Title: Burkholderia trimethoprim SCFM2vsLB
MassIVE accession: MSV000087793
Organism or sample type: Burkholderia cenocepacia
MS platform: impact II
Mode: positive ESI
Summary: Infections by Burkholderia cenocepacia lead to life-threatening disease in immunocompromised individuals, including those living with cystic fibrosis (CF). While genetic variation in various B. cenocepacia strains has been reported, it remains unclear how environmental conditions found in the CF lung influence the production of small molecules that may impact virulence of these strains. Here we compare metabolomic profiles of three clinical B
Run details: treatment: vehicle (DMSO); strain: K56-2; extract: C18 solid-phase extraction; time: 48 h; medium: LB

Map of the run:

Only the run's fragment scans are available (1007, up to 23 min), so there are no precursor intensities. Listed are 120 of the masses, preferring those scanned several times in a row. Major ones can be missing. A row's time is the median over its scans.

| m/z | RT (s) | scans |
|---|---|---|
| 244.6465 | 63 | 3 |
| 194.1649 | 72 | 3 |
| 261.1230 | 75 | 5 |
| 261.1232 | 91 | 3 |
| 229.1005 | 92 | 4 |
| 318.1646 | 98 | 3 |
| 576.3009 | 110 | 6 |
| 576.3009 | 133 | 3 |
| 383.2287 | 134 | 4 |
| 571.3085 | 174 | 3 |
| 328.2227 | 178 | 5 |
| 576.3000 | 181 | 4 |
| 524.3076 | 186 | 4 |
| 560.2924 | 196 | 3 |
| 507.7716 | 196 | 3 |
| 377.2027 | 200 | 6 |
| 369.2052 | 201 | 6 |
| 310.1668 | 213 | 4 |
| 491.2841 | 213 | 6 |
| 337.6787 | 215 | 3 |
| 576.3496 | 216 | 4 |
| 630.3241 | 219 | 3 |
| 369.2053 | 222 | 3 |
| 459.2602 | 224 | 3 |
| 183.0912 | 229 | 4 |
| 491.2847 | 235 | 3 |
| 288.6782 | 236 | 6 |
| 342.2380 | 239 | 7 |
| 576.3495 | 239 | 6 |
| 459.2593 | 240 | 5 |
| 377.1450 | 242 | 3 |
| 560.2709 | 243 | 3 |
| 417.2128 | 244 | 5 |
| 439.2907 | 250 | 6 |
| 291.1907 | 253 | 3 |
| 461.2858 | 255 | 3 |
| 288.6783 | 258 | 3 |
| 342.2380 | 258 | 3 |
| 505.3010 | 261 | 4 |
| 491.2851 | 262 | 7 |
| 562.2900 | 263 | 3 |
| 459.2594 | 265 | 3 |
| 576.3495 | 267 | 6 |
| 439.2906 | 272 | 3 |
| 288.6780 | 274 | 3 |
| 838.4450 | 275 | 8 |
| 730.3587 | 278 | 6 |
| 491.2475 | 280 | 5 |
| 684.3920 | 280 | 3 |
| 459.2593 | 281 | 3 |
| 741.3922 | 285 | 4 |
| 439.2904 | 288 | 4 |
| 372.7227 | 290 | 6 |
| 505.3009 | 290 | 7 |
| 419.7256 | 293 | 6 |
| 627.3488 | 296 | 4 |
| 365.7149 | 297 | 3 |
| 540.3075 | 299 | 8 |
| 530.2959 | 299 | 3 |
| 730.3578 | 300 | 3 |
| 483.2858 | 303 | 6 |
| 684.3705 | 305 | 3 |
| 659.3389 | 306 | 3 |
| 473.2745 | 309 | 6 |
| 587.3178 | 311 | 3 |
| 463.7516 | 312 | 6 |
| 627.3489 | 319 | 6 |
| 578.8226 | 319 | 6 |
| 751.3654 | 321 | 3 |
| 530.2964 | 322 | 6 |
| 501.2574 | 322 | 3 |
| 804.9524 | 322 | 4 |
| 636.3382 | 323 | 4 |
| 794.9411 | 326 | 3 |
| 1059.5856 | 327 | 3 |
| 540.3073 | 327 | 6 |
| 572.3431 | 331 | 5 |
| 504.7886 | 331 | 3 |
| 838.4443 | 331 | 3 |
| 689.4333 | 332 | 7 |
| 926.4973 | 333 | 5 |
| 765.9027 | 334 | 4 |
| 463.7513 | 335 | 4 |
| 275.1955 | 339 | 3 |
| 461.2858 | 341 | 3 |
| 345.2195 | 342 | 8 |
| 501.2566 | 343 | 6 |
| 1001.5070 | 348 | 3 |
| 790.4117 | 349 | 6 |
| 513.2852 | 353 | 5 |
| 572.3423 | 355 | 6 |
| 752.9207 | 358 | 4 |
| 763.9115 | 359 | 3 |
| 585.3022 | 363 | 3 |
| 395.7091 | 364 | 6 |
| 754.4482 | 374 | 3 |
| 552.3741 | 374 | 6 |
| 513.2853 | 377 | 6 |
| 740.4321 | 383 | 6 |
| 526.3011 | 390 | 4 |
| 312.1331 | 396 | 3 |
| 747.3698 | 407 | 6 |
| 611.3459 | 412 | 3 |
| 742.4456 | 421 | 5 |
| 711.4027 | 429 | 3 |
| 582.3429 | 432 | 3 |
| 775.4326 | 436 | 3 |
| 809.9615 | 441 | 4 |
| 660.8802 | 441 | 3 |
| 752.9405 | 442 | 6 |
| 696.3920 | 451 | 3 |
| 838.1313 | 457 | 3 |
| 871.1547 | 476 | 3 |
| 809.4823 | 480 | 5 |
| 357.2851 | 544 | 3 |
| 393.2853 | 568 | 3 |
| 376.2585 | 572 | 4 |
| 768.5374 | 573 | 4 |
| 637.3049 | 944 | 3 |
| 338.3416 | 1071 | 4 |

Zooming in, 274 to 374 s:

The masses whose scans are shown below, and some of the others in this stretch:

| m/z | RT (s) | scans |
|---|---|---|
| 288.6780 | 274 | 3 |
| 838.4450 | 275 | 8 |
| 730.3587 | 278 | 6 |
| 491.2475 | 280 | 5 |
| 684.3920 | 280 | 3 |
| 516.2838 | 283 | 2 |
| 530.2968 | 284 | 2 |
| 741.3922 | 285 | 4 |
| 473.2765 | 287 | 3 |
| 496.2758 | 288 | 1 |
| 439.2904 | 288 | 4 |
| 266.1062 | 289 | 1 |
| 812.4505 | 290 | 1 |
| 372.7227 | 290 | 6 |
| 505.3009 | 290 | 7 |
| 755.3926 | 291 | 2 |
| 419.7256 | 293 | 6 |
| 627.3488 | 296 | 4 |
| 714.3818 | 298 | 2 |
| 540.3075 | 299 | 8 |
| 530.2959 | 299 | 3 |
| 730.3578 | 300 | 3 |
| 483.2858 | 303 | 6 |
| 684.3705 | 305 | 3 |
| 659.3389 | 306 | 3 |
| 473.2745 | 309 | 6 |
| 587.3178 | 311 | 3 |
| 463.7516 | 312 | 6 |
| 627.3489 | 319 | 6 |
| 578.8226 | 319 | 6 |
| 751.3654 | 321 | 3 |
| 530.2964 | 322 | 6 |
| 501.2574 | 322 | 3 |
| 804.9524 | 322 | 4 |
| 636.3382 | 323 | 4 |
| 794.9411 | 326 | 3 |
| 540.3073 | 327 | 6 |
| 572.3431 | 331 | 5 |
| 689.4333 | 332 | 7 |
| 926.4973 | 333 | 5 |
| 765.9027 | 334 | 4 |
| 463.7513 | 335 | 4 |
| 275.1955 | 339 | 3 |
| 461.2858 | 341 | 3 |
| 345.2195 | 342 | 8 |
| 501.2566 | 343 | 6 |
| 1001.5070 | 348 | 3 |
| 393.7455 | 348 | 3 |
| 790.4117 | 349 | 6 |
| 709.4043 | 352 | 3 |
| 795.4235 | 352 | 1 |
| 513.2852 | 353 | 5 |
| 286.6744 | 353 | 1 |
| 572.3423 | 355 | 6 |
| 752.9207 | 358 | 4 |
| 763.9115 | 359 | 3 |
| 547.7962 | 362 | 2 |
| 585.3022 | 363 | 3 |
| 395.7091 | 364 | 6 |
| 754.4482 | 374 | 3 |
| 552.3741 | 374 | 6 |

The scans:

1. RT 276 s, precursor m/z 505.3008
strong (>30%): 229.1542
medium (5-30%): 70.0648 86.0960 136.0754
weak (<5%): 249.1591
[M+H]+ of C26H40N4O6; a weak lead is CCC(C)C(NC(=O)C1CCCN1C(=O)C(NC(=O)C(N)Cc1ccc(O)cc1)C(C)CC)C(=O)O or something close to it. Confidence 0.53.
Assigned peaks:
70.0648: C4H8N+
86.0960: C5H12N+
136.0754: C8H10NO+
229.1542: C11H21N2O3+
249.1591: C14H21N2O2+

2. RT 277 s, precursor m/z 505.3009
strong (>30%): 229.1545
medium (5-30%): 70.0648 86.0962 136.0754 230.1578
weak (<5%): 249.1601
[M+H]+ of C26H40N4O6; a weak lead is CCC(C)C(NC(=O)C1CCCN1C(=O)C(NC(=O)C(N)Cc1ccc(O)cc1)C(C)CC)C(=O)O or something close to it. Confidence 0.53.
Assigned peaks:
70.0648: C4H8N+
86.0962: C5H12N+
136.0754: C8H10NO+
229.1545: C11H21N2O3+
249.1601: C14H21N2O2+

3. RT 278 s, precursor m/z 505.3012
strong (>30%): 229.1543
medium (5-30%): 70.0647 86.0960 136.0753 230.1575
[M+H]+ of C26H40N4O6; a weak lead is CCC(C)C(NC(=O)C1CCCN1C(=O)C(NC(=O)C(N)Cc1ccc(O)cc1)C(C)CC)C(=O)O or something close to it. Confidence 0.53.
Assigned peaks:
70.0647: C4H8N+
86.0960: C5H12N+
136.0753: C8H10NO+
229.1543: C11H21N2O3+

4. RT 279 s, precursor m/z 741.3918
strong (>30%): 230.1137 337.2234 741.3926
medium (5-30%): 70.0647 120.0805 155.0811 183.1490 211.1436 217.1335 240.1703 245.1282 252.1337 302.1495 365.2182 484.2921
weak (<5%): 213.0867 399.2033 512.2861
Ion C36H53N8O9+, likely [M+H]+ of C36H52N8O9; structure open. Confidence 0.86.
Candidates for C36H52N8O9 [M+H]+, with the chance of each:
CCC(C)C(NC(=O)C1CCCN1C(=O)CNC(=O)C1CCCN1C(=O)C(N)Cc1ccccc1)C(=O)N1CCCC1C(=O)NC(CC(N)=O)C(=O)O, p=0.47
not listed, p=0.53
Assigned peaks:
70.0647: C4H8N+
120.0805: C8H10N+
155.0811: C7H11N2O2+
183.1490: C10H19N2O+
211.1436: C11H19N2O2+
217.1335: C13H17N2O+
240.1703: C12H22N3O2+
252.1337: C12H18N3O3+
302.1495: C16H20N3O3+
741.3926: precursor

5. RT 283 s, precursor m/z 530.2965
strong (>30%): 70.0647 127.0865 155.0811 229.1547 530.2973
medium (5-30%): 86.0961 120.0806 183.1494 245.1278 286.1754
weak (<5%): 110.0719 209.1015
[M+H]+ of C27H39N5O6; a weak lead is CCC(C)C(NC(=O)C1CCCN1C(=O)CNC(=O)C1CCCN1C(=O)C(N)Cc1ccccc1)C(=O)O or something close to it. Confidence 0.53. Class: Polypeptides.
Candidates for C27H39N5O6 [M+H]+, with the chance of each:
CCC(C)C(NC(=O)C1CCCN1C(=O)CNC(=O)C1CCCN1C(=O)C(N)Cc1ccccc1)C(=O)O, p=0.40
CC(C)CC(NC(=O)C1CCCN1C(=O)CNC(=O)C1CCCN1C(=O)C(N)Cc1ccccc1)C(=O)O (in silico), p=0.04
not listed, p=0.56
Assigned peaks:
70.0647: C4H8N+
86.0961: C5H12N+
110.0719: C5H8N3+
120.0806: C8H10N+
127.0865: C6H11N2O+
155.0811: C7H11N2O2+
183.1494: C10H19N2O+
229.1547: C11H21N2O3+
245.1278: C14H17N2O2+
286.1754: C13H24N3O4+
530.2973: precursor

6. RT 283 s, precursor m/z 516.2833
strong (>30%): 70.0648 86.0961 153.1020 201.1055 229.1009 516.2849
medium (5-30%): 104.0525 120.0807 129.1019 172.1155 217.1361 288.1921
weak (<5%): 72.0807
Ion C23H42N5O6S+, likely [M+H]+ of C23H41N5O6S; structure open. Confidence 1.00. Class: Polypeptides.
Candidates for C23H41N5O6S [M+H]+, with the chance of each:
CSCCC(NC(=O)C1CCCN1)C(=O)NC(CC(C)C)C(=O)NCC(=O)NC(C(=O)O)C(C)C (in silico), p=0.13
CCC(C)C(NC(=O)C(CCSC)NC(=O)C1CCCN1)C(=O)NCC(=O)NC(C(=O)O)C(C)C (in silico), p=0.03
not listed, p=0.84
Assigned peaks:
70.0648: C4H8N+
72.0807: C4H10N+
86.0961: C5H12N+
104.0525: C4H10NS+
120.0807: C8H10N+
129.1019: C6H13N2O+
153.1020: C8H13N2O+
172.1155: C9H18NS+
201.1055: C9H17N2OS+
217.1361: C10H21N2OS+
516.2849: precursor

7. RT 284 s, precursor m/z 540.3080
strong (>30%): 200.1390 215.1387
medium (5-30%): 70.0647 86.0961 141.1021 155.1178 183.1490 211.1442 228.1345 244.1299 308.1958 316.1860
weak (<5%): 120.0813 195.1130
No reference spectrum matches. Formula: undetermined. Low-mass fragments fit 86.0961 C5H12N+, 70.0647 C4H8N+.

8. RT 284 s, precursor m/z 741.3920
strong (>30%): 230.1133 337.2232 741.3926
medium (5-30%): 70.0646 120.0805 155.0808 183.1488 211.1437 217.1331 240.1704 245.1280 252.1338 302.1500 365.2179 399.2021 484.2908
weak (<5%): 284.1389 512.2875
Ion C36H53N8O9+, likely [M+H]+ of C36H52N8O9; structure open. Confidence 0.86.
Candidates for C36H52N8O9 [M+H]+, with the chance of each:
CCC(C)C(NC(=O)C1CCCN1C(=O)CNC(=O)C1CCCN1C(=O)C(N)Cc1ccccc1)C(=O)N1CCCC1C(=O)NC(CC(N)=O)C(=O)O, p=0.47
not listed, p=0.53
Assigned peaks:
70.0646: C4H8N+
120.0805: C8H10N+
155.0808: C7H11N2O2+
183.1488: C10H19N2O+
211.1437: C11H19N2O2+
217.1331: C13H17N2O+
240.1704: C12H22N3O2+
252.1338: C12H18N3O3+
284.1389: C16H18N3O2+
741.3926: precursor

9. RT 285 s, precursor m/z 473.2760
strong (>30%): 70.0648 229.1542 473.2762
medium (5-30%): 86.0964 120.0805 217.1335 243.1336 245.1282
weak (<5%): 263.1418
Ion C25H37N4O5+, likely [M+H]+ of C25H36N4O5; structure open. Confidence 0.94. Class: Polypeptides.
Candidates for C25H36N4O5 [M+H]+, with the chance of each:
CCC(C)C(NC(=O)C1CCCN1C(=O)C(Cc1ccccc1)NC(=O)C1CCCN1)C(=O)O (in silico), p=0.16
CC(C)CC(NC(=O)C1CCCN1C(=O)C(Cc1ccccc1)NC(=O)C1CCCN1)C(=O)O (in silico), p=0.05
not listed, p=0.79
Assigned peaks:
70.0648: C4H8N+
86.0964: C5H12N+
120.0805: C8H10N+
217.1335: C13H17N2O+
229.1542: C11H21N2O3+
243.1336: C11H19N2O4+
245.1282: C14H17N2O2+
263.1418: C19H19O+
473.2762: precursor

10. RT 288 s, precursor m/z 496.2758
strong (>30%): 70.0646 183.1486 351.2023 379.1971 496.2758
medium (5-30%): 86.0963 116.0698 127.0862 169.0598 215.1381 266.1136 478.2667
Ion C23H38N5O7+, likely [M+H]+ of C23H37N5O7; structure open. Confidence 0.91. Class: Polypeptides.
Candidates for C23H37N5O7 [M+H]+, with the chance of each:
CCC(C)C(NC(=O)C1CCCN1C(=O)CNC(=O)C1CCC(=O)N1)C(=O)NC(C(=O)O)C(C)C (in silico), p=0.08
CC(C)CC(NC(=O)C1CCCN1C(=O)CNC(=O)C1CCC(=O)N1)C(=O)NC(C(=O)O)C(C)C (in silico), p=0.06
not listed, p=0.86
Assigned peaks:
70.0646: C4H8N+
86.0963: C5H12N+
116.0698: C5H10NO2+
127.0862: C6H11N2O+
169.0598: C7H9N2O3+
183.1486: C10H19N2O+
215.1381: C10H19N2O3+
266.1136: C12H16N3O4+
379.1971: C18H27N4O5+ loss of C5H11NO2
478.2667: C23H36N5O6+ loss of H2O
496.2758: precursor

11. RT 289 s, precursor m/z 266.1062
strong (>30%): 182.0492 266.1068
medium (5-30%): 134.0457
Ion C11H16N5OS+, likely [M+H]+ of C11H15N5OS; structure open. Confidence 0.99.
Assigned peaks:
134.0457: C5H4N5+ loss of C6H12OS
182.0492: C6H8N5S+ loss of C5H8O
266.1068: precursor

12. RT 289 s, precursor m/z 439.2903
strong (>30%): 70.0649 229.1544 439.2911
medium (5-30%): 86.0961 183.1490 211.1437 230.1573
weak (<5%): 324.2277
Ion C22H39N4O5+, likely [M+H]+ of C22H38N4O5; structure open. Confidence 0.96. Class: Polypeptides.
Candidates for C22H38N4O5 [M+H]+, with the chance of each:
CC(C)CC(N)C(=O)N1CCCC1C(=O)N1CCCC1C(=O)NC(CC(C)C)C(=O)O, p=0.04
CCC(C)C(NC(=O)C1CCCN1C(=O)C1CCCN1C(=O)C(N)CC(C)C)C(=O)O (in silico), p=0.04
CCC(C)C(N)C(=O)N1CCCC1C(=O)N1CCCC1C(=O)NC(C(=O)O)C(C)CC (in silico), p=0.03
CCC(C)C(N)C(=O)N1CCCC1C(=O)N1CCCC1C(=O)NC(CC(C)C)C(=O)O (in silico), p=0.03
not listed, p=0.86
Assigned peaks:
70.0649: C4H8N+
86.0961: C5H12N+
183.1490: C10H19N2O+
211.1437: C11H19N2O2+
229.1544: C11H21N2O3+
324.2277: C17H30N3O3+ loss of C5H9NO2
439.2911: precursor

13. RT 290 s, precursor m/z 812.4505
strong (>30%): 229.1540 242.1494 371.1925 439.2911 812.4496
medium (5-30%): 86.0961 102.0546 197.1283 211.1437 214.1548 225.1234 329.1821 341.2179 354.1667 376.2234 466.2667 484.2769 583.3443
Ion C36H62N9O12+, likely [M+H]+ of C36H61N9O12; structure open. Confidence 0.91. Class: Carboxylic acids and derivatives.
Assigned peaks:
86.0961: C5H12N+
102.0546: C4H8NO2+
197.1283: C10H17N2O2+
211.1437: C11H19N2O2+
214.1548: C10H20N3O2+
225.1234: C11H17N2O3+
812.4496: precursor

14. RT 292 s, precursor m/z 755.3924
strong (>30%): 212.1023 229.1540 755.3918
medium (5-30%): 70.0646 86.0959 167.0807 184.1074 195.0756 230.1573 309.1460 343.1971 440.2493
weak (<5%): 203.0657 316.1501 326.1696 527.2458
Ion C33H55N8O12+, likely [M+H]+ of C33H54N8O12; structure open. Confidence 0.96.
Assigned peaks:
70.0646: C4H8N+
86.0959: C5H12N+
167.0807: C8H11N2O2+
184.1074: C8H14N3O2+
212.1023: C9H14N3O3+
755.3918: precursor

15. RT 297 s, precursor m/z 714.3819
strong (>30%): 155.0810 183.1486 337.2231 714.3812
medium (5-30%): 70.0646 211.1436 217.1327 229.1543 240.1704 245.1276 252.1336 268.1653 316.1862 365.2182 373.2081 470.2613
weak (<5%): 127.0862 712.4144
Ion C35H52N7O9+, likely [M+H]+ of C35H51N7O9; structure open. Confidence 0.98. Class: Polypeptides.
Assigned peaks:
70.0646: C4H8N+
127.0862: C6H11N2O+
155.0810: C7H11N2O2+
183.1486: C10H19N2O+
211.1436: C11H19N2O2+
217.1327: C13H17N2O+
229.1543: C11H21N2O3+
240.1704: C12H22N3O2+
245.1276: C14H17N2O2+
252.1336: C12H18N3O3+
268.1653: C13H22N3O3+
714.3812: precursor

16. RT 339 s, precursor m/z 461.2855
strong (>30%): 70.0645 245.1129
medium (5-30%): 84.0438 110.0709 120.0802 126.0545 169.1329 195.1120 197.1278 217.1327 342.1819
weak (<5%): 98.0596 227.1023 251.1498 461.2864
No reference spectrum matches. Tentative formulas, best first: C22H41N2O8+ 0.09. Low-mass fragments fit 70.0645 C4H8N+.

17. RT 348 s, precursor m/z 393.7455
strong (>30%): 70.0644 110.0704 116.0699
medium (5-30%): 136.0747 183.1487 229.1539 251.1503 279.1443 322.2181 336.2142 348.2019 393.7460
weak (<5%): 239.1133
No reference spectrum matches. Formula: undetermined. Low-mass fragments fit 116.0699 C5H10NO2+, 70.0644 C4H8N+.

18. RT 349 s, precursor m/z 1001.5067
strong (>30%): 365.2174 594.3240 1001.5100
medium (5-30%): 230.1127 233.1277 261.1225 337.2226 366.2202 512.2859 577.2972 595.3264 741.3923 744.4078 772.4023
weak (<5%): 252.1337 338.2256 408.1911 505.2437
[M+H]+ of C50H68N10O12; a weak lead is CCC(C)C(NC(=O)C1CCCN1C(=O)CNC(=O)C1CCCN1C(=O)C(Cc1ccccc1)NC(=O)C1CCCN1C(=O)C(N)Cc1ccc(O)cc1)C(=O)N1CCCC1C(=O)NC(CC(N)=O)C(=O)O or something close to it. Confidence 0.51. Class: Carboxylic acids and derivatives.
Candidates for C50H68N10O12 [M+H]+, with the chance of each:
CCC(C)C(NC(=O)C1CCCN1C(=O)CNC(=O)C1CCCN1C(=O)C(Cc1ccccc1)NC(=O)C1CCCN1C(=O)C(N)Cc1ccc(O)cc1)C(=O)N1CCCC1C(=O)NC(CC(N)=O)C(=O)O, p=0.38
not listed, p=0.62

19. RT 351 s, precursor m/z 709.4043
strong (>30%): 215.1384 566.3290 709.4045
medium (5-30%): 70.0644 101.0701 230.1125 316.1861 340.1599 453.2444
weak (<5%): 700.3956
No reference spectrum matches. Formula: undetermined. Low-mass fragments fit 101.0701 C4H9N2O+, 70.0644 C4H8N+.

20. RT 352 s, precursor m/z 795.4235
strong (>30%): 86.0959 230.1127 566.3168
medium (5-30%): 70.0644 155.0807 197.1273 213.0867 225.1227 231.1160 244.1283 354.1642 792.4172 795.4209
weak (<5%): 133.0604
Best ion formula, uncertain: C36H59N8O12+. Confidence 0.58.
Assigned peaks:
70.0644: C4H8N+
86.0959: C5H12N+
133.0604: C4H9N2O3+
155.0807: C7H11N2O2+
795.4209: precursor

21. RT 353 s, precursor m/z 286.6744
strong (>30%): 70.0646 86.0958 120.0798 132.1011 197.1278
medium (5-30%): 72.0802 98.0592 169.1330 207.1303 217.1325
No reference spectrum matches. Formula: undetermined. Low-mass fragments fit 86.0958 C5H12N+, 72.0802 C4H10N+, 70.0646 C4H8N+.

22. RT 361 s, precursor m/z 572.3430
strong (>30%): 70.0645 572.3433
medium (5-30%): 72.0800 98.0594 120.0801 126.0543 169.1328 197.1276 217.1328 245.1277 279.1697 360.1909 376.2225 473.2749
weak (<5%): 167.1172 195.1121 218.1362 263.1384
[M+H]+ of C30H45N5O6; a weak lead is CC(C)CC(NC(=O)C(Cc1ccccc1)NC(=O)C1CCCN1C(=O)C1CCCN1C(=O)C(N)C(C)C)C(=O)O or something close to it. Confidence 0.62. Class: Polypeptides.
Assigned peaks:
70.0645: C4H8N+
72.0800: C4H10N+
98.0594: C5H8NO+
120.0801: C8H10N+
126.0543: C6H8NO2+
167.1172: C9H15N2O+
169.1328: C9H17N2O+
195.1121: C10H15N2O2+
197.1276: C10H17N2O2+
217.1328: C13H17N2O+
245.1277: C14H17N2O2+
263.1384: C14H19N2O3+
279.1697: C15H23N2O3+
473.2749: C25H37N4O5+ loss of C5H9NO
572.3433: precursor

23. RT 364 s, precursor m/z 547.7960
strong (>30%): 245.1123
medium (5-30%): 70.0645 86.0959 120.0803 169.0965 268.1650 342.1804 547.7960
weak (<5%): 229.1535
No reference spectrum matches. Formula: undetermined. Low-mass fragments fit 86.0959 C5H12N+, 70.0645 C4H8N+.

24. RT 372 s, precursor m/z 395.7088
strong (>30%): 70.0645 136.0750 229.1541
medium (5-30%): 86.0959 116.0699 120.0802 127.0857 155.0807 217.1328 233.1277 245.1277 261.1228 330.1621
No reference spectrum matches. Formula: undetermined. Low-mass fragments fit 116.0699 C5H10NO2+, 86.0959 C5H12N+, 70.0645 C4H8N+.

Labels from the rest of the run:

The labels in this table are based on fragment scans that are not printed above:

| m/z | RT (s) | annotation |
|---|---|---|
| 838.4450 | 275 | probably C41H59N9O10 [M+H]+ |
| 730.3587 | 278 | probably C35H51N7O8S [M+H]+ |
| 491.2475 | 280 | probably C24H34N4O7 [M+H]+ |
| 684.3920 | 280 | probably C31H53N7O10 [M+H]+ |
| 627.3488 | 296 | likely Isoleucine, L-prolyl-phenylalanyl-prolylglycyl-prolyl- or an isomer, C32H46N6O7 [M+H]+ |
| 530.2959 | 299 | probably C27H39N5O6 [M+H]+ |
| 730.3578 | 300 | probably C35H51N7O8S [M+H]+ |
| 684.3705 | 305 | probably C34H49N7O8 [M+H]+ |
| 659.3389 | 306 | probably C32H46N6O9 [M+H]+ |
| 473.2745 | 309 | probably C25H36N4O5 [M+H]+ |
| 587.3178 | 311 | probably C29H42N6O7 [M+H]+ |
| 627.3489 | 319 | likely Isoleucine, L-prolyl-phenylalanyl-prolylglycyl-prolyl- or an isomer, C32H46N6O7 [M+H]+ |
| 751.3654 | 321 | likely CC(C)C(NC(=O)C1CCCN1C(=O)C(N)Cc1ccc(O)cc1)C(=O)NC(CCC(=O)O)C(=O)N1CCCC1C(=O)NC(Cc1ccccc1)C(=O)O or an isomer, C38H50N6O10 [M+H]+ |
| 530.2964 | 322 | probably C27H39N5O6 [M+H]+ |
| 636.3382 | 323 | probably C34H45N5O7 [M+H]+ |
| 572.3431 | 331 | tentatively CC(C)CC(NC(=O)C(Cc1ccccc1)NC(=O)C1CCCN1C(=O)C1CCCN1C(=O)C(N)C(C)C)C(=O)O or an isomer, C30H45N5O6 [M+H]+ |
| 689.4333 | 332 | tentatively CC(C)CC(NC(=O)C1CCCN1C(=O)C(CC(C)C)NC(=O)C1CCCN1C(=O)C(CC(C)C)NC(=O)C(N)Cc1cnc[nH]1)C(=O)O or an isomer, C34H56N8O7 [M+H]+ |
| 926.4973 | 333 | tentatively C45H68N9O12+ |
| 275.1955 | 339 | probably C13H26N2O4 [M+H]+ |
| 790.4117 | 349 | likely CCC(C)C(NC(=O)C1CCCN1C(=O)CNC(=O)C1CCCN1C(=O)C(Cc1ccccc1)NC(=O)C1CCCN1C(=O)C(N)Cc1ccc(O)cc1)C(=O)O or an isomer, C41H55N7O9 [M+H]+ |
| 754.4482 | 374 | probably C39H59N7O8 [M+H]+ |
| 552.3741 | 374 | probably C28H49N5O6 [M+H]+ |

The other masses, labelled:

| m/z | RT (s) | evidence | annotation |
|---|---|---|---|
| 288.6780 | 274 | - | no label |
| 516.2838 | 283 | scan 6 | probably C23H41N5O6S [M+H]+ |
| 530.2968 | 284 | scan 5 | tentatively CCC(C)C(NC(=O)C1CCCN1C(=O)CNC(=O)C1CCCN1C(=O)C(N)Cc1ccccc1)C(=O)O or an isomer, C27H39N5O6 [M+H]+ |
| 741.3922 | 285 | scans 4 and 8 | probably C36H52N8O9 [M+H]+ |
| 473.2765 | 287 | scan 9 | probably C25H36N4O5 [M+H]+ |
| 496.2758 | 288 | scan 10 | probably C23H37N5O7 [M+H]+ |
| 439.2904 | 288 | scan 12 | probably C22H38N4O5 [M+H]+ |
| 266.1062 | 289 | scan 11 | probably C11H15N5OS [M+H]+ |
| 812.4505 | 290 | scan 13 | probably C36H61N9O12 [M+H]+ |
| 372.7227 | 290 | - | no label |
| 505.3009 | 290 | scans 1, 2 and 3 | tentatively CCC(C)C(NC(=O)C1CCCN1C(=O)C(NC(=O)C(N)Cc1ccc(O)cc1)C(C)CC)C(=O)O or an isomer, C26H40N4O6 [M+H]+ |
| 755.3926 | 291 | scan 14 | probably C33H54N8O12 [M+H]+ |
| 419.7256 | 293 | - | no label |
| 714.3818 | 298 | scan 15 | probably C35H51N7O9 [M+H]+ |
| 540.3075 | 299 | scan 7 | no label |
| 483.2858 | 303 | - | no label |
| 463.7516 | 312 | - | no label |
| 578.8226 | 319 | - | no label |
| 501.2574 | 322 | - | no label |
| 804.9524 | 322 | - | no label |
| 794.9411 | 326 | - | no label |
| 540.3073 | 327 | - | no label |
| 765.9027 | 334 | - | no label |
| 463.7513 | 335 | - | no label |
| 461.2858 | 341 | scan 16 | no label |
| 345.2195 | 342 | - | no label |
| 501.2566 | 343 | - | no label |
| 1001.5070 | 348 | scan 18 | tentatively CCC(C)C(NC(=O)C1CCCN1C(=O)CNC(=O)C1CCCN1C(=O)C(Cc1ccccc1)NC(=O)C1CCCN1C(=O)C(N)Cc1ccc(O)cc1)C(=O)N1CCCC1C(=O)NC(CC(N)=O)C(=O)O or an isomer, C50H68N10O12 [M+H]+ |
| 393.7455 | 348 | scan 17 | no label |
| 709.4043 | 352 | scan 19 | no label |
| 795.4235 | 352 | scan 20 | tentatively C36H59N8O12+ |
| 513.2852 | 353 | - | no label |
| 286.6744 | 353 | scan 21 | no label |
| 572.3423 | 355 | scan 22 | tentatively CC(C)CC(NC(=O)C(Cc1ccccc1)NC(=O)C1CCCN1C(=O)C1CCCN1C(=O)C(N)C(C)C)C(=O)O or an isomer, C30H45N5O6 [M+H]+ |
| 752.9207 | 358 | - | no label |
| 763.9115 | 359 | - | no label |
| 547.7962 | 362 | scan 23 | no label |
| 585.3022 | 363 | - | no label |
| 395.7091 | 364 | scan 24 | no label |